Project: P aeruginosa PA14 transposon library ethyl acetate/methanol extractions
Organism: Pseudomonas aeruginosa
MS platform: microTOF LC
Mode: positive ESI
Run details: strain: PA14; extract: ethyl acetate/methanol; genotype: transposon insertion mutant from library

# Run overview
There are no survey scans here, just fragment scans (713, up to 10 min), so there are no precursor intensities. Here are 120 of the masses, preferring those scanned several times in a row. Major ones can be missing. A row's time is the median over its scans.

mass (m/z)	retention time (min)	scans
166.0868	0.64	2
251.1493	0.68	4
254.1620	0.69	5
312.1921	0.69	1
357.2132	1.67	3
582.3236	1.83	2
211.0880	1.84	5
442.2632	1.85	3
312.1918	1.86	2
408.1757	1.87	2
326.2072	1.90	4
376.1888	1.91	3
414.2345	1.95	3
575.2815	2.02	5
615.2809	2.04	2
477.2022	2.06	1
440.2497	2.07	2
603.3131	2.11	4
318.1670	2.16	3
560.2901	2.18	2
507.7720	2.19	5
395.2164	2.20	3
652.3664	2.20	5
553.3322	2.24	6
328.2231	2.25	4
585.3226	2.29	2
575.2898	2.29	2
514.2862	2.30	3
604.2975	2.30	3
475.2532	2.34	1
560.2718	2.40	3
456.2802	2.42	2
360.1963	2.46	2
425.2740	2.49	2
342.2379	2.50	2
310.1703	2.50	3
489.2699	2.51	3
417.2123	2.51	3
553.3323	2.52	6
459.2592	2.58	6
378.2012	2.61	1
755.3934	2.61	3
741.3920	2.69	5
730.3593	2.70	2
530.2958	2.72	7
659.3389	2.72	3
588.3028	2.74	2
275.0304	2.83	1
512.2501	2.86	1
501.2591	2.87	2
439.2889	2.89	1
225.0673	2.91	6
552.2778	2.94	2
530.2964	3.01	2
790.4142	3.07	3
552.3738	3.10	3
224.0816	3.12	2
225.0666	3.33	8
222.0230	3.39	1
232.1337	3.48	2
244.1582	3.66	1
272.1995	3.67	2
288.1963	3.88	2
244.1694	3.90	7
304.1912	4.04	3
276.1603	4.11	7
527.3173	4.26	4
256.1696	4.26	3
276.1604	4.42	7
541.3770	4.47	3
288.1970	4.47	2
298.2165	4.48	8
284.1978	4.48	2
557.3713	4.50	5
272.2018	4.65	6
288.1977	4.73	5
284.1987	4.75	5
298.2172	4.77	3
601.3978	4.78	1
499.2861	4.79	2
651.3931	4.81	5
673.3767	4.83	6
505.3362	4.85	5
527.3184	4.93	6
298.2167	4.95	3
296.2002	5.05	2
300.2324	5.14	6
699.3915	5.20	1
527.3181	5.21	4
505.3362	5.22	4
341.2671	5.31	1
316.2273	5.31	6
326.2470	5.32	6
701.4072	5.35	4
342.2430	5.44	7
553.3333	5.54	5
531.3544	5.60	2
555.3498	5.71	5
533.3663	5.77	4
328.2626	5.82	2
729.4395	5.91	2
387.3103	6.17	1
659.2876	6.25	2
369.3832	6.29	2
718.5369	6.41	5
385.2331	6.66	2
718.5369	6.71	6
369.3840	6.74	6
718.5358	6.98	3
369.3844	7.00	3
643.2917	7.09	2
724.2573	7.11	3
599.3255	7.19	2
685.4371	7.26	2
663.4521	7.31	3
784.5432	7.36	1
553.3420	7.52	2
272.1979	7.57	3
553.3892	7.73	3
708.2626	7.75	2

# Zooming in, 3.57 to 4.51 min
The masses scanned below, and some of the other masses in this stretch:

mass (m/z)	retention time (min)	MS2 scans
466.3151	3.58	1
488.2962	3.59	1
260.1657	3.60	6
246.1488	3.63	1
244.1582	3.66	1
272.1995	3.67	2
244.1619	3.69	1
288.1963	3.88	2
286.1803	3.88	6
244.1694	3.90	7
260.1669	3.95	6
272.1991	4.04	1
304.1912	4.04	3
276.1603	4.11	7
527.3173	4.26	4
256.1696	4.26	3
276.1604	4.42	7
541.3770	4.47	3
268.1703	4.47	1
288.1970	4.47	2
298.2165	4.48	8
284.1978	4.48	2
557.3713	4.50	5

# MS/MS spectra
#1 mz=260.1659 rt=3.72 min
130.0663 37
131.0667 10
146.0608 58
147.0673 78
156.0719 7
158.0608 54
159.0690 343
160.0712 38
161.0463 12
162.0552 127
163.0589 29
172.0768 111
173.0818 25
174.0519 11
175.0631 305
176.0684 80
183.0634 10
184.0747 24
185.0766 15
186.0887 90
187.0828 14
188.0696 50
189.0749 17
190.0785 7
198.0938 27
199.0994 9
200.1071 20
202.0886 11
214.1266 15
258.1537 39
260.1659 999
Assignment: Likely calcium adduct ion: CaC15H26N+. Confidence 0.70.

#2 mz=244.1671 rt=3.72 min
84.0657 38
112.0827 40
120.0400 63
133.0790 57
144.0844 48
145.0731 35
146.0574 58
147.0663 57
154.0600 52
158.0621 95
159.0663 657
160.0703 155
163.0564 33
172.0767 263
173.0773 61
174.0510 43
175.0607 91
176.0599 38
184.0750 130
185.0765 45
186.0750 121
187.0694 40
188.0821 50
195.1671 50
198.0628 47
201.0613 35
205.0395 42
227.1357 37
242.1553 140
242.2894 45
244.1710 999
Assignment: Ion C16H22NO+, likely [M+H]+ of C16H21NO; structure open. Confidence 0.85.
Structure candidates for C16H21NO [M+H]+, most likely first: 0.13 HHQ, CCCCCCCc1cc(=O)c2ccccc2[nH]1; 0.87 none of these
Annotated peaks: m/z 172.0767 C11H10NO+ (C5H12 lost); m/z 244.1710 C16H22NO+ (precursor)

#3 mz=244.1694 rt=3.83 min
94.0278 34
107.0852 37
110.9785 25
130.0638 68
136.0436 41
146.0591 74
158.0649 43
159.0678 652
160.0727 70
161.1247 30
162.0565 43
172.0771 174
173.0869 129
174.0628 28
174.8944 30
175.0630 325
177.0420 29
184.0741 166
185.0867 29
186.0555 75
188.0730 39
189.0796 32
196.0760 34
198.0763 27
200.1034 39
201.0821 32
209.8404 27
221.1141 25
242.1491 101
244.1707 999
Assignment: [M+H]+ of C16H21NO, probably HHQ, CCCCCCCc1cc(=O)c2ccccc2[nH]1. Confidence 0.87.
Structure candidates for C16H21NO [M+H]+, most likely first: 0.87 HHQ, CCCCCCCc1cc(=O)c2ccccc2[nH]1; 0.13 none of these
Annotated peaks: m/z 94.0278 C5H4NO+; m/z 107.0852 C8H11+; m/z 130.0638 C9H8N+; m/z 146.0591 C9H8NO+ (*c1cc(=O)c2ccccc2[nH]1); m/z 172.0771 C11H10NO+ (*CCc1cc(=O)c2ccccc2[nH]1); m/z 244.1707 C16H22NO+ (precursor)

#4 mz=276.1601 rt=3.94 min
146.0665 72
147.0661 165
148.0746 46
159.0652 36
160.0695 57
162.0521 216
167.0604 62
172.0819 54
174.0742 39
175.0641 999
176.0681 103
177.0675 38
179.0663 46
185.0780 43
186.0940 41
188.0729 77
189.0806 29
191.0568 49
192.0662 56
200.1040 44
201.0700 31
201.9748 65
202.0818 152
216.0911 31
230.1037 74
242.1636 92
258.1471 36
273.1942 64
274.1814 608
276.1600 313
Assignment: Ion formula probably C16H22NO3+. This scan alone may not settle the call. Confidence 0.80.
Structure candidates, most likely first: 0.10 2-heptyl-1,3-dihydroxyquinolin-4-one, CCCCCCCc1c(O)c(=O)c2ccccc2n1O as [M+H]+; 0.08 1-hydroxy-2-(7-hydroxyheptyl)quinolin-1-ium-4-ol, OCCCCCCCc1cc(O)c2ccccc2[n+]1O as [M+H]+; 0.08 3-hydroxy-2-(7-hydroxyheptyl)-1H-quinolin-4-one, OCCCCCCCc1nc2ccccc2c(O)c1O as [M+H]+ (in silico); 0.74 none of these
Annotated peaks: m/z 148.0746 C9H10NO+; m/z 192.0662 C10H10NO3+ (C6H12 lost); m/z 276.1600 C16H22NO3+ (precursor)

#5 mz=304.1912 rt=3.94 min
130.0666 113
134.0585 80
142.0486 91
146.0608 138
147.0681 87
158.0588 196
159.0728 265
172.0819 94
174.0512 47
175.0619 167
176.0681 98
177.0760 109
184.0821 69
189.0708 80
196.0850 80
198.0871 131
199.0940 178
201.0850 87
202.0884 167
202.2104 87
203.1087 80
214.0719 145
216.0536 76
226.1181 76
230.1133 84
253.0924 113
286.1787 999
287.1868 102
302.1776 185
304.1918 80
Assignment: Ion formula probably C18H26NO3+. Confidence 0.59.
Annotated peaks: m/z 130.0666 C9H8N+; m/z 134.0585 C8H8NO+; m/z 142.0486 C6H8NO3+; m/z 146.0608 C9H8NO+; m/z 158.0588 C10H8NO+; m/z 202.0884 C12H12NO2+; m/z 203.1087 C13H15O2+; m/z 286.1787 C18H24NO2+ (H2O lost); m/z 304.1918 C18H26NO3+ (precursor)

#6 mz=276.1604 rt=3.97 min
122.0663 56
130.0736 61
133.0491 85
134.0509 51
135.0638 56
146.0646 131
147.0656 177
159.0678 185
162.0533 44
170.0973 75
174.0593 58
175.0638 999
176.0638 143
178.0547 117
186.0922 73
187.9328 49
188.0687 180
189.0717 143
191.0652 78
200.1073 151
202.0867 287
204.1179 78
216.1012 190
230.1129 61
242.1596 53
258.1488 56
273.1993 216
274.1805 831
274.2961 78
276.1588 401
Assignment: Ion C16H22NO3+, likely [M+H]+ of C16H21NO3; structure open. Confidence 0.83.
Structure candidates for C16H21NO3 [M+H]+, most likely first: 0.11 3-hydroxy-2-(7-hydroxyheptyl)-1H-quinolin-4-one, OCCCCCCCc1nc2ccccc2c(O)c1O (in silico); 0.03 CCCC(O)CCCc1nc2ccccc2c(O)c1O (in silico); 0.86 none of these
Annotated peaks: m/z 162.0533 C9H8NO2+; m/z 170.0973 C12H12N+; m/z 186.0922 C12H12NO+ (C4H10O2 lost); m/z 188.0687 C11H10NO2+ (C5H12O lost); m/z 200.1073 C13H14NO+ (C3H8O2 lost); m/z 202.0867 C12H12NO2+ (C4H10O lost); m/z 216.1012 C13H14NO2+ (C3H8O lost); m/z 258.1488 C16H20NO2+ (H2O lost); m/z 276.1588 C16H22NO3+ (precursor)

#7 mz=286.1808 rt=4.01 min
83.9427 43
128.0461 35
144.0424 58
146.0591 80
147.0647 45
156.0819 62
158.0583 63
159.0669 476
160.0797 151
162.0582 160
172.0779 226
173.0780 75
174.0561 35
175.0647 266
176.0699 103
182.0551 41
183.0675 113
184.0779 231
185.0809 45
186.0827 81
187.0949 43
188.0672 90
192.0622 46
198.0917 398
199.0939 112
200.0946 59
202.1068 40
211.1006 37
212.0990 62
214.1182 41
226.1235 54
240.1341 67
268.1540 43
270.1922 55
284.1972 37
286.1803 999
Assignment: Tentatively 1-hydroxy-2-(non-1-en-1-yl)quinolin-4-one, CCCCCCCC=Cc1cc(=O)c2ccccc2n1O (C18H23NO2, [M+H]+). Confidence 0.57.
Structure candidates for C18H23NO2 [M+H]+, most likely first: 0.57 1-hydroxy-2-(non-1-en-1-yl)quinolin-4-one, CCCCCCCC=Cc1cc(=O)c2ccccc2n1O; 0.14 CCCCCC=CCc1c(C)c(O)c2ccccc2[n+]1[O-]; 0.29 none of these
Annotated peaks: m/z 146.0591 C9H8NO+; m/z 156.0819 C11H10N+; m/z 158.0583 C10H8NO+; m/z 174.0561 C10H8NO2+; m/z 198.0917 C13H12NO+ (C5H12O lost); m/z 226.1235 C15H16NO+ (C3H8O lost); m/z 286.1803 C18H24NO2+ (precursor)

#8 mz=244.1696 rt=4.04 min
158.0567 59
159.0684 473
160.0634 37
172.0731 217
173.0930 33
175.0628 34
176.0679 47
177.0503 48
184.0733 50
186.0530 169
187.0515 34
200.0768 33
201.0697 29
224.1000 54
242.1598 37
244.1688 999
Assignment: Ion formula probably C16H22NO+. This scan alone may not settle the call.

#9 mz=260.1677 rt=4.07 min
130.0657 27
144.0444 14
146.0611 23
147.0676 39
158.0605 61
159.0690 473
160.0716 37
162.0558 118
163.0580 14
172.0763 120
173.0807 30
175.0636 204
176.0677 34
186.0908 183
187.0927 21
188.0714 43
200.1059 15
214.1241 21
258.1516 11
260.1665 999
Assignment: Likely calcium adduct ion: CaC15H26N+. Confidence 0.70.

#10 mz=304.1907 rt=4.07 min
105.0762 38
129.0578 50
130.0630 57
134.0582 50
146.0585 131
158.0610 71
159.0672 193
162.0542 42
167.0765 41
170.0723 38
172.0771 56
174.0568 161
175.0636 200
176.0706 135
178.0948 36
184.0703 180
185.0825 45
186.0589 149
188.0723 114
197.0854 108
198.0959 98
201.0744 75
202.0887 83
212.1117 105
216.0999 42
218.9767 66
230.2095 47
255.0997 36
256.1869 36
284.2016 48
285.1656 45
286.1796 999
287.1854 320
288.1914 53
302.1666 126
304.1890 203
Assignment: Ion formula probably C18H26NO3+. Confidence 0.82.
Annotated peaks: m/z 134.0582 C8H8NO+; m/z 146.0585 C9H8NO+; m/z 158.0610 C10H8NO+; m/z 162.0542 C9H8NO2+; m/z 172.0771 C11H10NO+; m/z 174.0568 C10H8NO2+; m/z 176.0706 C10H10NO2+; m/z 188.0723 C11H10NO2+; m/z 216.0999 C13H14NO2+ (C5H12O lost); m/z 286.1796 C18H24NO2+ (H2O lost); m/z 304.1890 C18H26NO3+ (precursor)

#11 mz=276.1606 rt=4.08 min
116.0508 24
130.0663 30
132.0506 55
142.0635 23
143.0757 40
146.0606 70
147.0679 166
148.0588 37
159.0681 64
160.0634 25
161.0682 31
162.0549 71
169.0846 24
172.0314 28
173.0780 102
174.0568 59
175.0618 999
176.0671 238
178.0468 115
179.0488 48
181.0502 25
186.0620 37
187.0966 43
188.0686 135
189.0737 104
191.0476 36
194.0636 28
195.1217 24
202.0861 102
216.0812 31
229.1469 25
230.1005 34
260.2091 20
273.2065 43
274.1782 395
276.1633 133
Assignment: Ion C16H22NO3+, likely [M+H]+ of C16H21NO3; structure open. This scan alone may not settle the call. Confidence 0.72.
Structure candidates, most likely first: 0.10 2-heptyl-1,3-dihydroxyquinolin-4-one, CCCCCCCc1c(O)c(=O)c2ccccc2n1O as [M+H]+; 0.08 1-hydroxy-2-(7-hydroxyheptyl)quinolin-1-ium-4-ol, OCCCCCCCc1cc(O)c2ccccc2[n+]1O as [M+H]+; 0.08 3-hydroxy-2-(7-hydroxyheptyl)-1H-quinolin-4-one, OCCCCCCCc1nc2ccccc2c(O)c1O as [M+H]+ (in silico); 0.74 none of these
Annotated peaks: m/z 146.0606 C9H8NO+; m/z 162.0549 C9H8NO2+; m/z 174.0568 C10H8NO2+; m/z 188.0686 C11H10NO2+ (C5H12O lost); m/z 202.0861 C12H12NO2+ (C4H10O lost)

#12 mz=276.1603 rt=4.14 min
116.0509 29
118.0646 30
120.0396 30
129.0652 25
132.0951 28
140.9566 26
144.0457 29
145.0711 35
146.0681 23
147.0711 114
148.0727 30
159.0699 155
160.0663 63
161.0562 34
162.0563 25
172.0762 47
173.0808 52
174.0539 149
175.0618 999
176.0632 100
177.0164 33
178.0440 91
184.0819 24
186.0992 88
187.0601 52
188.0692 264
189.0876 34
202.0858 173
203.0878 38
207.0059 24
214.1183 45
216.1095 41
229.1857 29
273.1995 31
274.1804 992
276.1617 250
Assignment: Ion C16H22NO3+, likely [M+H]+ of C16H21NO3; structure open. This scan alone may not settle the call. Confidence 0.81.
Structure candidates, most likely first: 0.11 2-heptyl-1,3-dihydroxyquinolin-4-one, CCCCCCCc1c(O)c(=O)c2ccccc2n1O as [M+H]+; 0.09 1-hydroxy-2-(7-hydroxyheptyl)quinolin-1-ium-4-ol, OCCCCCCCc1cc(O)c2ccccc2[n+]1O as [M+H]+; 0.09 3-hydroxy-2-(7-hydroxyheptyl)-1H-quinolin-4-one, OCCCCCCCc1nc2ccccc2c(O)c1O as [M+H]+ (in silico); 0.71 none of these
Annotated peaks: m/z 172.0762 C11H10NO+; m/z 174.0539 C10H8NO2+; m/z 188.0692 C11H10NO2+ (C5H12O lost); m/z 202.0858 C12H12NO2+ (C4H10O lost); m/z 276.1617 C16H22NO3+ (precursor)

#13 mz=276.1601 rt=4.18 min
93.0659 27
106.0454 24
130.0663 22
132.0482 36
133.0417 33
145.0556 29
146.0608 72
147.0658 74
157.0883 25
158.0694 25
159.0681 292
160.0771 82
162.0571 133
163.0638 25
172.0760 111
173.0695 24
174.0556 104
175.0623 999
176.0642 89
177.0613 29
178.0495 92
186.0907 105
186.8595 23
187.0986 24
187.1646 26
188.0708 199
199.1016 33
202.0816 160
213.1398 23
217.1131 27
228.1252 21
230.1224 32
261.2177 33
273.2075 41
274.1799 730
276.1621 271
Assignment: Ion C16H22NO3+, likely [M+H]+ of C16H21NO3; structure open. This scan alone may not settle the call. Confidence 0.84.
Structure candidates, most likely first: 0.13 2-heptyl-1,3-dihydroxyquinolin-4-one, CCCCCCCc1c(O)c(=O)c2ccccc2n1O as [M+H]+; 0.10 1-hydroxy-2-(7-hydroxyheptyl)quinolin-1-ium-4-ol, OCCCCCCCc1cc(O)c2ccccc2[n+]1O as [M+H]+; 0.09 3-hydroxy-2-(7-hydroxyheptyl)-1H-quinolin-4-one, OCCCCCCCc1nc2ccccc2c(O)c1O as [M+H]+ (in silico); 0.68 none of these
Annotated peaks: m/z 146.0608 C9H8NO+; m/z 160.0771 C10H10NO+; m/z 172.0760 C11H10NO+; m/z 174.0556 C10H8NO2+; m/z 178.0495 C9H8NO3+ (C7H14 lost); m/z 186.0907 C12H12NO+ (C4H10O2 lost); m/z 188.0708 C11H10NO2+ (C5H12O lost); m/z 276.1621 C16H22NO3+ (precursor)

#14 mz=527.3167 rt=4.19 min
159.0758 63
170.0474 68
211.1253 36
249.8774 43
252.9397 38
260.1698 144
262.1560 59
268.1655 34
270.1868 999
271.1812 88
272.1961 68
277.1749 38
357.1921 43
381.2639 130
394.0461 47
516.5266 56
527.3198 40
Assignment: Ion formula probably C26H48NaO9+. Some main peaks are unassigned, so the spectrum may be mixed.

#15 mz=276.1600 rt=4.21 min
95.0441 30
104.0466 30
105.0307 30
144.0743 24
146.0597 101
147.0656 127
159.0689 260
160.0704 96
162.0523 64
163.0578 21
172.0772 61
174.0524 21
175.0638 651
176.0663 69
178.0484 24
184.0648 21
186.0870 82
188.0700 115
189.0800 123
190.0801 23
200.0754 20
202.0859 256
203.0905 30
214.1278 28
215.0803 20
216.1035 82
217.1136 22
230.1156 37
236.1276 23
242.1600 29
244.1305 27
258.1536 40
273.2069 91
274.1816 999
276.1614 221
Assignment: Ion C16H22NO3+, likely [M+H]+ of C16H21NO3; structure open. Confidence 0.88.
Structure candidates, most likely first: 0.14 2-heptyl-1,3-dihydroxyquinolin-4-one, CCCCCCCc1c(O)c(=O)c2ccccc2n1O as [M+H]+; 0.11 1-hydroxy-2-(7-hydroxyheptyl)quinolin-1-ium-4-ol, OCCCCCCCc1cc(O)c2ccccc2[n+]1O as [M+H]+; 0.11 3-hydroxy-2-(7-hydroxyheptyl)-1H-quinolin-4-one, OCCCCCCCc1nc2ccccc2c(O)c1O as [M+H]+ (in silico); 0.64 none of these
Annotated peaks: m/z 146.0597 C9H8NO+; m/z 172.0772 C11H10NO+; m/z 188.0700 C11H10NO2+ (C5H12O lost); m/z 202.0859 C12H12NO2+ (C4H10O lost); m/z 216.1035 C13H14NO2+ (C3H8O lost); m/z 276.1614 C16H22NO3+ (precursor)

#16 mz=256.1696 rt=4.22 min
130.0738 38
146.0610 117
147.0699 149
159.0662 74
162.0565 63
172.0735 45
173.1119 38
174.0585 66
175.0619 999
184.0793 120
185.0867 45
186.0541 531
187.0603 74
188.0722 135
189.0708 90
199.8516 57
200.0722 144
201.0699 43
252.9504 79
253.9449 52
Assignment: Ion formula probably C17H22NO+. This scan alone may not settle the call. Some main peaks are unassigned, so the spectrum may be mixed.

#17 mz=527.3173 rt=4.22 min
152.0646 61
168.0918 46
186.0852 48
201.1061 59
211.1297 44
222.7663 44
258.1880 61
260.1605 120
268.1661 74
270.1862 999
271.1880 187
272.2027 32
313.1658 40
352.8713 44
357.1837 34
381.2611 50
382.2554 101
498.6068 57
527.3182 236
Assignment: Ion formula probably C26H48NaO9+. Some main peaks are unassigned, so the spectrum may be mixed.

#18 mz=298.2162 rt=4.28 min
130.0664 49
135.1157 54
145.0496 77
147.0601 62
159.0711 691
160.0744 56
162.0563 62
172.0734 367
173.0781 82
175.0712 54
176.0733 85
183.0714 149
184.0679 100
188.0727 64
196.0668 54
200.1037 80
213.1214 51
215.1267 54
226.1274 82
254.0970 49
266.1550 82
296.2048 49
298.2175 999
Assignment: Ion formula probably C20H28NO+. Some main peaks are unassigned, so the spectrum may be mixed.

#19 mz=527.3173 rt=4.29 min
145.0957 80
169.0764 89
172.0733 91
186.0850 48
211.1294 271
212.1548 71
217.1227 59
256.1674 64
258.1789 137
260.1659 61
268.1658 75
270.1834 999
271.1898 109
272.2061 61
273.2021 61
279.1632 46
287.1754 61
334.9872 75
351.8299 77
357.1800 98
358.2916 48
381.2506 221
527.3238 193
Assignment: Tentatively Rha-C10-C10, CCCCCCCC(CC(=O)O)OC(=O)CC(CCCCCCC)OC1OC(C)C(O)C(O)C1O or a related isomer (C26H48O9, [M+Na]+). This scan alone may not settle the call. Confidence 0.63.
Structure candidates for C26H48O9 [M+Na]+, most likely first: 0.33 Rha-C10-C10, CCCCCCCC(CC(=O)O)OC(=O)CC(CCCCCCC)OC1OC(C)C(O)C(O)C1O; 0.67 none of these
Annotated peaks: m/z 211.1294 C10H20NaO3+; m/z 217.1227 C14H17O2+; m/z 381.2506 C18H37O8+; m/z 527.3238 C26H48NaO9+ (precursor)

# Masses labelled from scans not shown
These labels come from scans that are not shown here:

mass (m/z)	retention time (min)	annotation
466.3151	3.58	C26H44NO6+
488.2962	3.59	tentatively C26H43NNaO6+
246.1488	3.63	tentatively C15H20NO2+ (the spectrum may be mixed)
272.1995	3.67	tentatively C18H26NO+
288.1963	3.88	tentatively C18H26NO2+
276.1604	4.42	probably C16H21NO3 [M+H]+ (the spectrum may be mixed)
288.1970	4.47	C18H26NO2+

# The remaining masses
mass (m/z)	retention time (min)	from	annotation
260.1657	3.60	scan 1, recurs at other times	probably a calcium adduct ion (perhaps background, or a peak's tail)
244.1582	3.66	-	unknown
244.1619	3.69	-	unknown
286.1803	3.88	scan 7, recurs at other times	tentatively 1-hydroxy-2-(non-1-en-1-yl)quinolin-4-one, C18H23NO2 [M+H]+ (perhaps background, or a peak's tail)
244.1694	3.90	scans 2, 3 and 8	likely HHQ, C16H21NO [M+H]+
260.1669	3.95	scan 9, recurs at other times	probably a calcium adduct ion (perhaps background, or a peak's tail)
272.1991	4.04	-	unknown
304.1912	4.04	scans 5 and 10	tentatively C18H26NO3+
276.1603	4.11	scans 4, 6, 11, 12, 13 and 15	probably C16H21NO3 [M+H]+
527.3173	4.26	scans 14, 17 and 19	tentatively Rha-C10-C10 or an isomer, C26H48O9 [M+Na]+
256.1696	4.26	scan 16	tentatively C17H22NO+ (the spectrum may be mixed)
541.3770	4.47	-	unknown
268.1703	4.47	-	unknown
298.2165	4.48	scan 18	tentatively C20H28NO+ (the spectrum may be mixed)
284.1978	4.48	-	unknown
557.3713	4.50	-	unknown